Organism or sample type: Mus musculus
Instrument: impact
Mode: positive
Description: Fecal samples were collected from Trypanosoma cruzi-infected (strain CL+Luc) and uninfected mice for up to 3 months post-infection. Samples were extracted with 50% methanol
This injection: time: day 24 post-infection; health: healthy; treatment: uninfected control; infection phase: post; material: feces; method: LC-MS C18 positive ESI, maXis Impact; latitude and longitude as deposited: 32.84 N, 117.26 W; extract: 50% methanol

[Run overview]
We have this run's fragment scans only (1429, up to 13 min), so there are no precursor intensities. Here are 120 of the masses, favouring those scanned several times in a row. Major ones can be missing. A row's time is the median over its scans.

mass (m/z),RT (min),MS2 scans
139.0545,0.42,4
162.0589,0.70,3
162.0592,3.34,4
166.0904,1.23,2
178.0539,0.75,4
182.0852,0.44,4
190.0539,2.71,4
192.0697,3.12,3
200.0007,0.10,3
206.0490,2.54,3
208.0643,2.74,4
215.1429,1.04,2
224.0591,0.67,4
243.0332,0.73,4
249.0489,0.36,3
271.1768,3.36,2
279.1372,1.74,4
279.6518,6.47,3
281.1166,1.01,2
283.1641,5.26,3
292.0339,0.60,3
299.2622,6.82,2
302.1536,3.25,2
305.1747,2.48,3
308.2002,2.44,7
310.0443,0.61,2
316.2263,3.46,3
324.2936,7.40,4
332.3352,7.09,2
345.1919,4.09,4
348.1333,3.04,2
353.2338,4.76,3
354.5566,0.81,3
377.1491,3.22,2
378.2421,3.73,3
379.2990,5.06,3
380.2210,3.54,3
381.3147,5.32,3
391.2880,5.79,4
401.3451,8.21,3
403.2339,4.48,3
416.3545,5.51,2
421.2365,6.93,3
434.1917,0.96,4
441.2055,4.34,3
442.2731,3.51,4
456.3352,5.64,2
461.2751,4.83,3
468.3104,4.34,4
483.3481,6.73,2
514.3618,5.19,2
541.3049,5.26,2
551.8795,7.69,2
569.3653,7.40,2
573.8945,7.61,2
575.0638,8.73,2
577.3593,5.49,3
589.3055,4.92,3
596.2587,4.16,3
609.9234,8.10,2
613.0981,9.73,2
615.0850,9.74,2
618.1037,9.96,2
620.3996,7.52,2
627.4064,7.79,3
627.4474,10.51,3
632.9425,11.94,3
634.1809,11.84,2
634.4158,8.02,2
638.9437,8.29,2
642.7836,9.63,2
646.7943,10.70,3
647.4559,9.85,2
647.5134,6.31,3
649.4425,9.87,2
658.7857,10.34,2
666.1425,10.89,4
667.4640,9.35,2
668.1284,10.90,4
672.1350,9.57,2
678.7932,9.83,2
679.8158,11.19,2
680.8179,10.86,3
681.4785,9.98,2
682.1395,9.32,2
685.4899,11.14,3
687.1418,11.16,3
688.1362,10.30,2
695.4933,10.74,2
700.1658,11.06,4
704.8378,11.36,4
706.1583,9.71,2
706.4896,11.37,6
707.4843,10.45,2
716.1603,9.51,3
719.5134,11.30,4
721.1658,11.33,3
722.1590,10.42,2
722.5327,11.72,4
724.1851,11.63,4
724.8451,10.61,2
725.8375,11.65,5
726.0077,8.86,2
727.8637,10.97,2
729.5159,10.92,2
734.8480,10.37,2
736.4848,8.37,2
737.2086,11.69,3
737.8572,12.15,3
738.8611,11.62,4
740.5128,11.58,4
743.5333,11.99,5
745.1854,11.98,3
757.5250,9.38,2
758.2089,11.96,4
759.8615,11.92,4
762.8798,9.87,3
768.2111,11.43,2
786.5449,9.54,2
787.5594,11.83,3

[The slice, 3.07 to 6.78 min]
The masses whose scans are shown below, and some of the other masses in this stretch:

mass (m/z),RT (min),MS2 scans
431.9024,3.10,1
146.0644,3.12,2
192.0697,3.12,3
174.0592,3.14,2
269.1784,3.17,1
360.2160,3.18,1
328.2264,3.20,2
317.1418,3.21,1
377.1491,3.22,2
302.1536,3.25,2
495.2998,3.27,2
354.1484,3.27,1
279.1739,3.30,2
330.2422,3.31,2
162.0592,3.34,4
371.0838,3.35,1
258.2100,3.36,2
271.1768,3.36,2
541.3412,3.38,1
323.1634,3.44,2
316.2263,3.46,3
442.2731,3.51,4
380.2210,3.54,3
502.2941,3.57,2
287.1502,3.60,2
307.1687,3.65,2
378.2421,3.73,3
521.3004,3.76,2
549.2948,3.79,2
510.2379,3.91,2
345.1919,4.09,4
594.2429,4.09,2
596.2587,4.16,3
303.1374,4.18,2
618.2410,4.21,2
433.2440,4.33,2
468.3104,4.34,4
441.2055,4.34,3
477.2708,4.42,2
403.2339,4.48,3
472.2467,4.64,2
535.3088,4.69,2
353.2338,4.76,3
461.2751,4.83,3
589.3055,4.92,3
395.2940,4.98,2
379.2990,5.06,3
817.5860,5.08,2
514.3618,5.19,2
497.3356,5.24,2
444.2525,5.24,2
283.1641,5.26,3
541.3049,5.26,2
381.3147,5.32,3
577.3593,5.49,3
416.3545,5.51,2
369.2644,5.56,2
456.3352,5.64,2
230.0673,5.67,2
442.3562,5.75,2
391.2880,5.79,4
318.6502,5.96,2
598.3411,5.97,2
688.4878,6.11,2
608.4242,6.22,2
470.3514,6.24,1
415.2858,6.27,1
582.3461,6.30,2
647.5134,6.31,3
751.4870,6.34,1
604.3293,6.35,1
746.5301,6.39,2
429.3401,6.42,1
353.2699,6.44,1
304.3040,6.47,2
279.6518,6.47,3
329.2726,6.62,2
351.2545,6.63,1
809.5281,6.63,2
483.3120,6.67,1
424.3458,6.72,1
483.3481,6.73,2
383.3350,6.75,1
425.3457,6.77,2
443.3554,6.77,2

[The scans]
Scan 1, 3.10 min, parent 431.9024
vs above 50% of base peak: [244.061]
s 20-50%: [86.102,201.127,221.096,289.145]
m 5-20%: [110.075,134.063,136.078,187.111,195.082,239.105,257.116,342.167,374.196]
Not annotated.

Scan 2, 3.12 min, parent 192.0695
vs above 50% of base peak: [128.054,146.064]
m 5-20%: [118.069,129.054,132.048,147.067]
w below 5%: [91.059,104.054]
[M+H]+ of C7H13NO3S; best candidate, uncertain: N-acetyl-dl-methionine, CSCCC(NC(C)=O)C(=O)O. Estimated probability 0.52. Class: Carboxylic acids and derivatives.
Structure candidates for C7H13NO3S [M+H]+, most likely first: N-acetyl-dl-methionine, CSCCC(NC(C)=O)C(=O)O (0.52); CC(=O)CNC(CCS)C(=O)O (0.05); none of these (0.43)
Peaks: 118.069: C5H12NS+ (loss of C2H2O3); 128.054: C6H10NS+ (loss of CH2O2 + H2O); 132.048: C5H10NOS+ (loss of C2H4O2); 146.064: C6H12NOS+ (loss of CH2O2)

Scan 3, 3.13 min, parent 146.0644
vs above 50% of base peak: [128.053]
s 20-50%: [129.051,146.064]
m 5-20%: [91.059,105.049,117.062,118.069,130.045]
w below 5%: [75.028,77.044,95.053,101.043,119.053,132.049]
Likely formula C6H11NOS ([M+H]+, ion C6H12NOS+). A better scan would help confirm this. Estimated probability 0.80.
Peaks: 91.059: C4H11S+ (loss of C2HNO); 118.069: C5H12NS+ (loss of CO); 128.053: C6H10NS+ (loss of H2O); 146.064: precursor

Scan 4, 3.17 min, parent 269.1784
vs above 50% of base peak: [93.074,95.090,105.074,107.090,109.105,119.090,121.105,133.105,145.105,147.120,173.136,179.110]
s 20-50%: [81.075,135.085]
Ion formula probably C15H25O4+. A better scan would help confirm this. Much of the strong signal is not assigned to this ion.

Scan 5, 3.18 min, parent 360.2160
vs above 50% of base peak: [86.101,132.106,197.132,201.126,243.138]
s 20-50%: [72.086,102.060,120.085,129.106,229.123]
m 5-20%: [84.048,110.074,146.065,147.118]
Likely formula C16H29N3O6 ([M+H]+, ion C16H30N3O6+).

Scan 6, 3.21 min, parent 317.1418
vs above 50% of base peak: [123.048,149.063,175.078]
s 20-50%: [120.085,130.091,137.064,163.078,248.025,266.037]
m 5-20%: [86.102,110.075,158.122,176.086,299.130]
Ion formula probably C18H21O5+. A better scan would help confirm this. Much of the strong signal is not assigned to this ion.

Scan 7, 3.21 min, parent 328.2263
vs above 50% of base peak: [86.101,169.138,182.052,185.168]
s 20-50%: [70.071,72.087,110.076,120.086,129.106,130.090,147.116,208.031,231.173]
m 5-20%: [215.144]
Ion formula probably C16H30N3O4+. A better scan would help confirm this. Much of the strong signal is not assigned to this ion.

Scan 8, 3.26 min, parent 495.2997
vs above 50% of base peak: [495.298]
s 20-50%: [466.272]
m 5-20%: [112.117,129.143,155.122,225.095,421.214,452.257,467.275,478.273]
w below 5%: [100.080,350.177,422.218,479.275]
Likely formula C28H38N4O4 ([M+H]+, ion C28H39N4O4+). Estimated probability 0.77. Class: Macrolactams.
Structure candidates for C28H38N4O4 [M+H]+, most likely first: O=C1CC2NCCCNCCCCN(CCCN1)C(=O)CCc1ccc(O)c(c1)Oc1ccc2cc1 (in silico) (0.17); none of these (0.83)
Peaks: 350.177: C22H24NO3+; 421.214: C25H29N2O4+ (loss of C3H10N2); 452.257: C26H34N3O4+ (loss of C2H5N); 466.272: C27H36N3O4+ (loss of CH3N); 478.273: C28H36N3O4+ (loss of NH3); 495.298: precursor

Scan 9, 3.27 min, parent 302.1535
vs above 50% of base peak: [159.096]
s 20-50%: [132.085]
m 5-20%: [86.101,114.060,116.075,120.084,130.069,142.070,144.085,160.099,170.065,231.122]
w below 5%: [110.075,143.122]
Ion formula probably C16H20N3O3+. A better scan would help confirm this. Much of the strong signal is not assigned to this ion.

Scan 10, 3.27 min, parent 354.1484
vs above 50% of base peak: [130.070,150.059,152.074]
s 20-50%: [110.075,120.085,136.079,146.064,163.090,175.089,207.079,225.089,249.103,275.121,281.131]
Not annotated.

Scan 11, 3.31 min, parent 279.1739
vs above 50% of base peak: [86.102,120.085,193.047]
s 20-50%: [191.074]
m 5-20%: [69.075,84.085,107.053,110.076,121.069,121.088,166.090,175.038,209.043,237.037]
Ion formula probably C15H23N2O3+. A better scan would help confirm this. Much of the strong signal is not assigned to this ion.

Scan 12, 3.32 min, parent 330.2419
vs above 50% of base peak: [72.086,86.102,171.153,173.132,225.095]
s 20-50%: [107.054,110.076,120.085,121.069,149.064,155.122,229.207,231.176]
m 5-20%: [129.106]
Ion formula probably C16H32N3O4+. Much of the strong signal is not assigned to this ion.

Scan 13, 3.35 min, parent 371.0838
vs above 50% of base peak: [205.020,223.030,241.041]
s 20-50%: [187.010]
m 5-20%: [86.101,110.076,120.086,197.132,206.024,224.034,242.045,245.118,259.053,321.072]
Likely metal adduct ion. A better scan would help confirm this. Estimated probability 0.71.

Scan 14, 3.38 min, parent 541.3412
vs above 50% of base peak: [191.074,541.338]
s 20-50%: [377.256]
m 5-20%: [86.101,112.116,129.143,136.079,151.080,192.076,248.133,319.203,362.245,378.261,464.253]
Likely formula C30H44N4O5 ([M+H]+, ion C30H45N4O5+). Estimated probability 0.84.
Peaks: 319.203: C18H27N2O3+; 362.245: C20H32N3O3+; 377.256: C20H33N4O3+; 464.253: C27H34N3O4+; 541.338: precursor

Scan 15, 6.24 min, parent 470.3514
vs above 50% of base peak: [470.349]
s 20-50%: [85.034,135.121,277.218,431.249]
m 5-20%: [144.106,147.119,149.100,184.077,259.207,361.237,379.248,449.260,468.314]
No annotation.

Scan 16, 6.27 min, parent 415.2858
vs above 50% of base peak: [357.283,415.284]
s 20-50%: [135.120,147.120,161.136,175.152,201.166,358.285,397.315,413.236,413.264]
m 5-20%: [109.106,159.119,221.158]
Ion formula C24H40NaO4+; adduct and structure open. A better scan would help confirm this. Much of the strong signal is not assigned to this ion.

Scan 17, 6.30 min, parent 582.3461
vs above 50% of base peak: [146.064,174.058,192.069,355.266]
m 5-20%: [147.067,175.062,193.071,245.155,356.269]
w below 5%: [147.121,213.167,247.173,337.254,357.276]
Ion formula C34H48NO7+; adduct and structure open. A better scan would help confirm this. Much of the strong signal is not assigned to this ion.

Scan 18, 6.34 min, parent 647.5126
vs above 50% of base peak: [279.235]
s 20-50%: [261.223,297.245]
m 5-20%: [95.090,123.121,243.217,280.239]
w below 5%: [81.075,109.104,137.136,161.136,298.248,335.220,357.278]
Ion formula probably C36H71O9+. Estimated probability 0.57.
Peaks: 261.223: C18H29O+; 279.235: C18H31O2+; 297.245: C18H33O3+

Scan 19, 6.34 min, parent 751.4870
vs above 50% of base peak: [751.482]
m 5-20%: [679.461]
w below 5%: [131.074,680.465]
Ion formula probably C36H72NaO14+. Another ion of the same compound would help confirm this. Estimated probability 0.81.

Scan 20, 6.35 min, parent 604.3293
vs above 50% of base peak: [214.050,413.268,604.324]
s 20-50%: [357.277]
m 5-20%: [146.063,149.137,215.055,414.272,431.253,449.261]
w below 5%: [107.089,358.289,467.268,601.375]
Ion formula probably C34H47NNaO7+. Estimated probability 0.64.
Structure candidates for C34H47NO7 [M+Na]+, most likely first: CC(CCC(=O)O)C1CCC2C3C(O)CC4CC(OC(=O)CC5C(=O)Nc6ccccc65)CCC4(C)C3CC(O)C12C (in silico) (0.23); none of these (0.77)
Peaks: 357.277: C22H38NaO2+; 604.324: precursor

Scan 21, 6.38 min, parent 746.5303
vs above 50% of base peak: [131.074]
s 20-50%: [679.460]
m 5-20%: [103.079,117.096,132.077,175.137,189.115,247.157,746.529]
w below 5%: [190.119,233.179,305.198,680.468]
Ion formula probably C36H76NO14+. Estimated probability 0.65. Class: Organooxygen compounds.
Peaks: 247.157: C12H23O5+; 746.529: precursor

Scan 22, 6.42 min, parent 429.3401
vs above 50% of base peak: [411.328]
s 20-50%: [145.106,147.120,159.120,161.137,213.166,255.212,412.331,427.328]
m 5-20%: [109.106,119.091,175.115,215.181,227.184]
Ion formula C28H45O3+; adduct and structure open. A better scan would help confirm this. Much of the strong signal is not assigned to this ion.

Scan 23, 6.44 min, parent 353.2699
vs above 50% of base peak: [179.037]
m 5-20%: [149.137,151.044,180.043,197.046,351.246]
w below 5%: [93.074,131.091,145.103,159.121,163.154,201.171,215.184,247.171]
Ion formula probably C21H37O4+. A better scan would help confirm this. Much of the strong signal is not assigned to this ion.

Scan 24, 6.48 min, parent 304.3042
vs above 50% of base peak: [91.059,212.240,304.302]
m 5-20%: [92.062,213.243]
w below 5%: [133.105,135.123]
Ion formula probably C21H38N+. A better scan would help confirm this.

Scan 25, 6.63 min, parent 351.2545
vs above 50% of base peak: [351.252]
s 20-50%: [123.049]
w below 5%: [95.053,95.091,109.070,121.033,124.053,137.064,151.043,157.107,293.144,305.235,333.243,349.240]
Ion formula probably C19H36NaO4+. Another ion of the same compound would help confirm this.

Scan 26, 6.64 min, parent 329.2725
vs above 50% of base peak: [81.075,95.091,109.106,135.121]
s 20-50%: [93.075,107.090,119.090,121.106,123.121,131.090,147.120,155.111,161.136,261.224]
Ion formula C19H37O4+; adduct and structure open. Much of the strong signal is not assigned to this ion.

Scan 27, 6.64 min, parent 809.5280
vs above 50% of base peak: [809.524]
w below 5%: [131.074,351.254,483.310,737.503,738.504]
Likely formula C39H78O15 ([M+Na]+, ion C39H78NaO15+). Another ion of the same compound would help confirm this. Estimated probability 0.71.

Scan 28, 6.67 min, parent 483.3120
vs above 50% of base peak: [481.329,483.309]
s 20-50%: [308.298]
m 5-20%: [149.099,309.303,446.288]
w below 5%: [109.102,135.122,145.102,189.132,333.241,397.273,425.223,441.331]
Ion formula C28H44NaO5+; adduct and structure open. Another ion of the same compound would help confirm this.

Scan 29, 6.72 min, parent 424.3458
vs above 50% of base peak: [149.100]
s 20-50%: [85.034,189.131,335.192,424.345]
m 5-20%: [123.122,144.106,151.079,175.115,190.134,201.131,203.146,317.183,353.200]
Ion formula probably C25H46NO4+. A better scan would help confirm this. Much of the strong signal is not assigned to this ion.

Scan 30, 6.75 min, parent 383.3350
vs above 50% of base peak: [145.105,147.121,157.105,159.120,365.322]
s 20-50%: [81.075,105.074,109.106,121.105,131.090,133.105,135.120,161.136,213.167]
Ion formula C27H43O+; adduct and structure open. Much of the strong signal is not assigned to this ion.

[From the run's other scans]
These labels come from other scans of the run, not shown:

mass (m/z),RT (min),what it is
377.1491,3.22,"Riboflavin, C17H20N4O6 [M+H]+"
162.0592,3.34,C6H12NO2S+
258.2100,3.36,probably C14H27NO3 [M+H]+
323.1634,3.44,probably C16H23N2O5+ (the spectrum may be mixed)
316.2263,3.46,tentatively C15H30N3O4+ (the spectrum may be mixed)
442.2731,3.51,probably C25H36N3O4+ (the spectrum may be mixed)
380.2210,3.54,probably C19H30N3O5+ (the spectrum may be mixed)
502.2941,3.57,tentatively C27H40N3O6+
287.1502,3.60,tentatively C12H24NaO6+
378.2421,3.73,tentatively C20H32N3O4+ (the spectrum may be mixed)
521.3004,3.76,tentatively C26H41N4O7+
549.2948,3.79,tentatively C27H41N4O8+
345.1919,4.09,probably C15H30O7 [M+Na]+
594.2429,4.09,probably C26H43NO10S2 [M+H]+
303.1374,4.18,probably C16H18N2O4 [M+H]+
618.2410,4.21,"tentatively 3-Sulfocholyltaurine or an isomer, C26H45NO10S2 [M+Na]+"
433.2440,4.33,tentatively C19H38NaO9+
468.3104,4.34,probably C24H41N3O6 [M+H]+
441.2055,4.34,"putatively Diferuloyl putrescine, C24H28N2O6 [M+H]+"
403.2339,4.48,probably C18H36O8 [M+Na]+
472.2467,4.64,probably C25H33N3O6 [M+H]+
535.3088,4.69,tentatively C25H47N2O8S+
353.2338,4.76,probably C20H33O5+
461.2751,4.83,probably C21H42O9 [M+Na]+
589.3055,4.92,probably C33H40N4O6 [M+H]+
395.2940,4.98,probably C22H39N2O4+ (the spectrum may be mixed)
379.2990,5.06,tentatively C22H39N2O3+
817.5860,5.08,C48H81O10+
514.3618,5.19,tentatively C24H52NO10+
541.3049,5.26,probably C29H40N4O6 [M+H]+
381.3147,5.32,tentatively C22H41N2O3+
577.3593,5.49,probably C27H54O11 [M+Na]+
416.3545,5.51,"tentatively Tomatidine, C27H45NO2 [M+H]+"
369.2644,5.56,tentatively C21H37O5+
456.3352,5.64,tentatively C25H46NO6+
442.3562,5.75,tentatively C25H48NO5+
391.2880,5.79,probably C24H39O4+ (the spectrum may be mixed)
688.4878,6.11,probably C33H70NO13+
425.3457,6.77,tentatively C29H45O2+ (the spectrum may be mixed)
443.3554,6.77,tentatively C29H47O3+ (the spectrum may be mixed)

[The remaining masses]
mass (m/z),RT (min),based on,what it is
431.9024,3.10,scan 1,unknown
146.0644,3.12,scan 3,probably C6H11NOS [M+H]+
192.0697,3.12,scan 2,"tentatively N-acetyl-dl-methionine, C7H13NO3S [M+H]+"
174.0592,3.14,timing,probably [M+H-H2O]+ of the molecule that gives 192.0697 (tentatively N-acetyl-dl-methionine)
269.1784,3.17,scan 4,tentatively C15H25O4+ (the spectrum may be mixed)
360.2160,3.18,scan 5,probably C16H29N3O6 [M+H]+
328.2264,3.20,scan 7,tentatively C16H30N3O4+ (the spectrum may be mixed)
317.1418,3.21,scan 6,tentatively C18H21O5+ (the spectrum may be mixed)
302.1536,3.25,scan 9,tentatively C16H20N3O3+ (the spectrum may be mixed)
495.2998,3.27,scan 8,probably C28H38N4O4 [M+H]+
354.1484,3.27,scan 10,unknown
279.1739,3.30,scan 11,tentatively C15H23N2O3+ (the spectrum may be mixed)
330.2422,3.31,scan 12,tentatively C16H32N3O4+ (the spectrum may be mixed)
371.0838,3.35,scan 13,probably a metal adduct ion
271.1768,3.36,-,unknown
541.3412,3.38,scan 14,probably C30H44N4O5 [M+H]+
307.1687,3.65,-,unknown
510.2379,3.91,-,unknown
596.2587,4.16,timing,probably [M+H]+ of the molecule that gives 618.2410 (tentatively 3-Sulfocholyltaurine or an isomer)
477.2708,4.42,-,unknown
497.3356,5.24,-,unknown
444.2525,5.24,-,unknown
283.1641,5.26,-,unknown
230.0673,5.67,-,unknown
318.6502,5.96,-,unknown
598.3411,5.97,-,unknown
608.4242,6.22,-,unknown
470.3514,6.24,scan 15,unknown
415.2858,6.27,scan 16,probably C24H40NaO4+ (the spectrum may be mixed)
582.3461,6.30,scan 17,probably C34H48NO7+ (the spectrum may be mixed)
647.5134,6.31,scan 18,tentatively C36H71O9+
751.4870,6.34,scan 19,tentatively C36H72NaO14+
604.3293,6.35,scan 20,tentatively C34H47NNaO7+
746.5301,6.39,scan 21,tentatively C36H76NO14+
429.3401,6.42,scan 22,probably C28H45O3+ (the spectrum may be mixed)
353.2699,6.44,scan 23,tentatively C21H37O4+ (the spectrum may be mixed)
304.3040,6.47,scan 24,tentatively C21H38N+
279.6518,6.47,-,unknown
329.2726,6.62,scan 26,probably C19H37O4+ (the spectrum may be mixed)
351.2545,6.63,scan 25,tentatively C19H36NaO4+
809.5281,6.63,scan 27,probably C39H78O15 [M+Na]+
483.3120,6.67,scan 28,probably C28H44NaO5+
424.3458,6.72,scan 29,tentatively C25H46NO4+ (the spectrum may be mixed)
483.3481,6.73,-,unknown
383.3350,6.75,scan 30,probably C27H43O+ (the spectrum may be mixed)

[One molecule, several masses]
- At 3.12 min, 2 masses probably come from one molecule, tentatively N-acetyl-dl-methionine (C7H13NO3S): 192.0697 [M+H]+ and 174.0592 [M+H-H2O]+.
- At 4.21 min, 2 masses probably come from one molecule, tentatively 3-Sulfocholyltaurine or an isomer (C26H45NO10S2): 618.2410 [M+Na]+ and 596.2587 [M+H]+.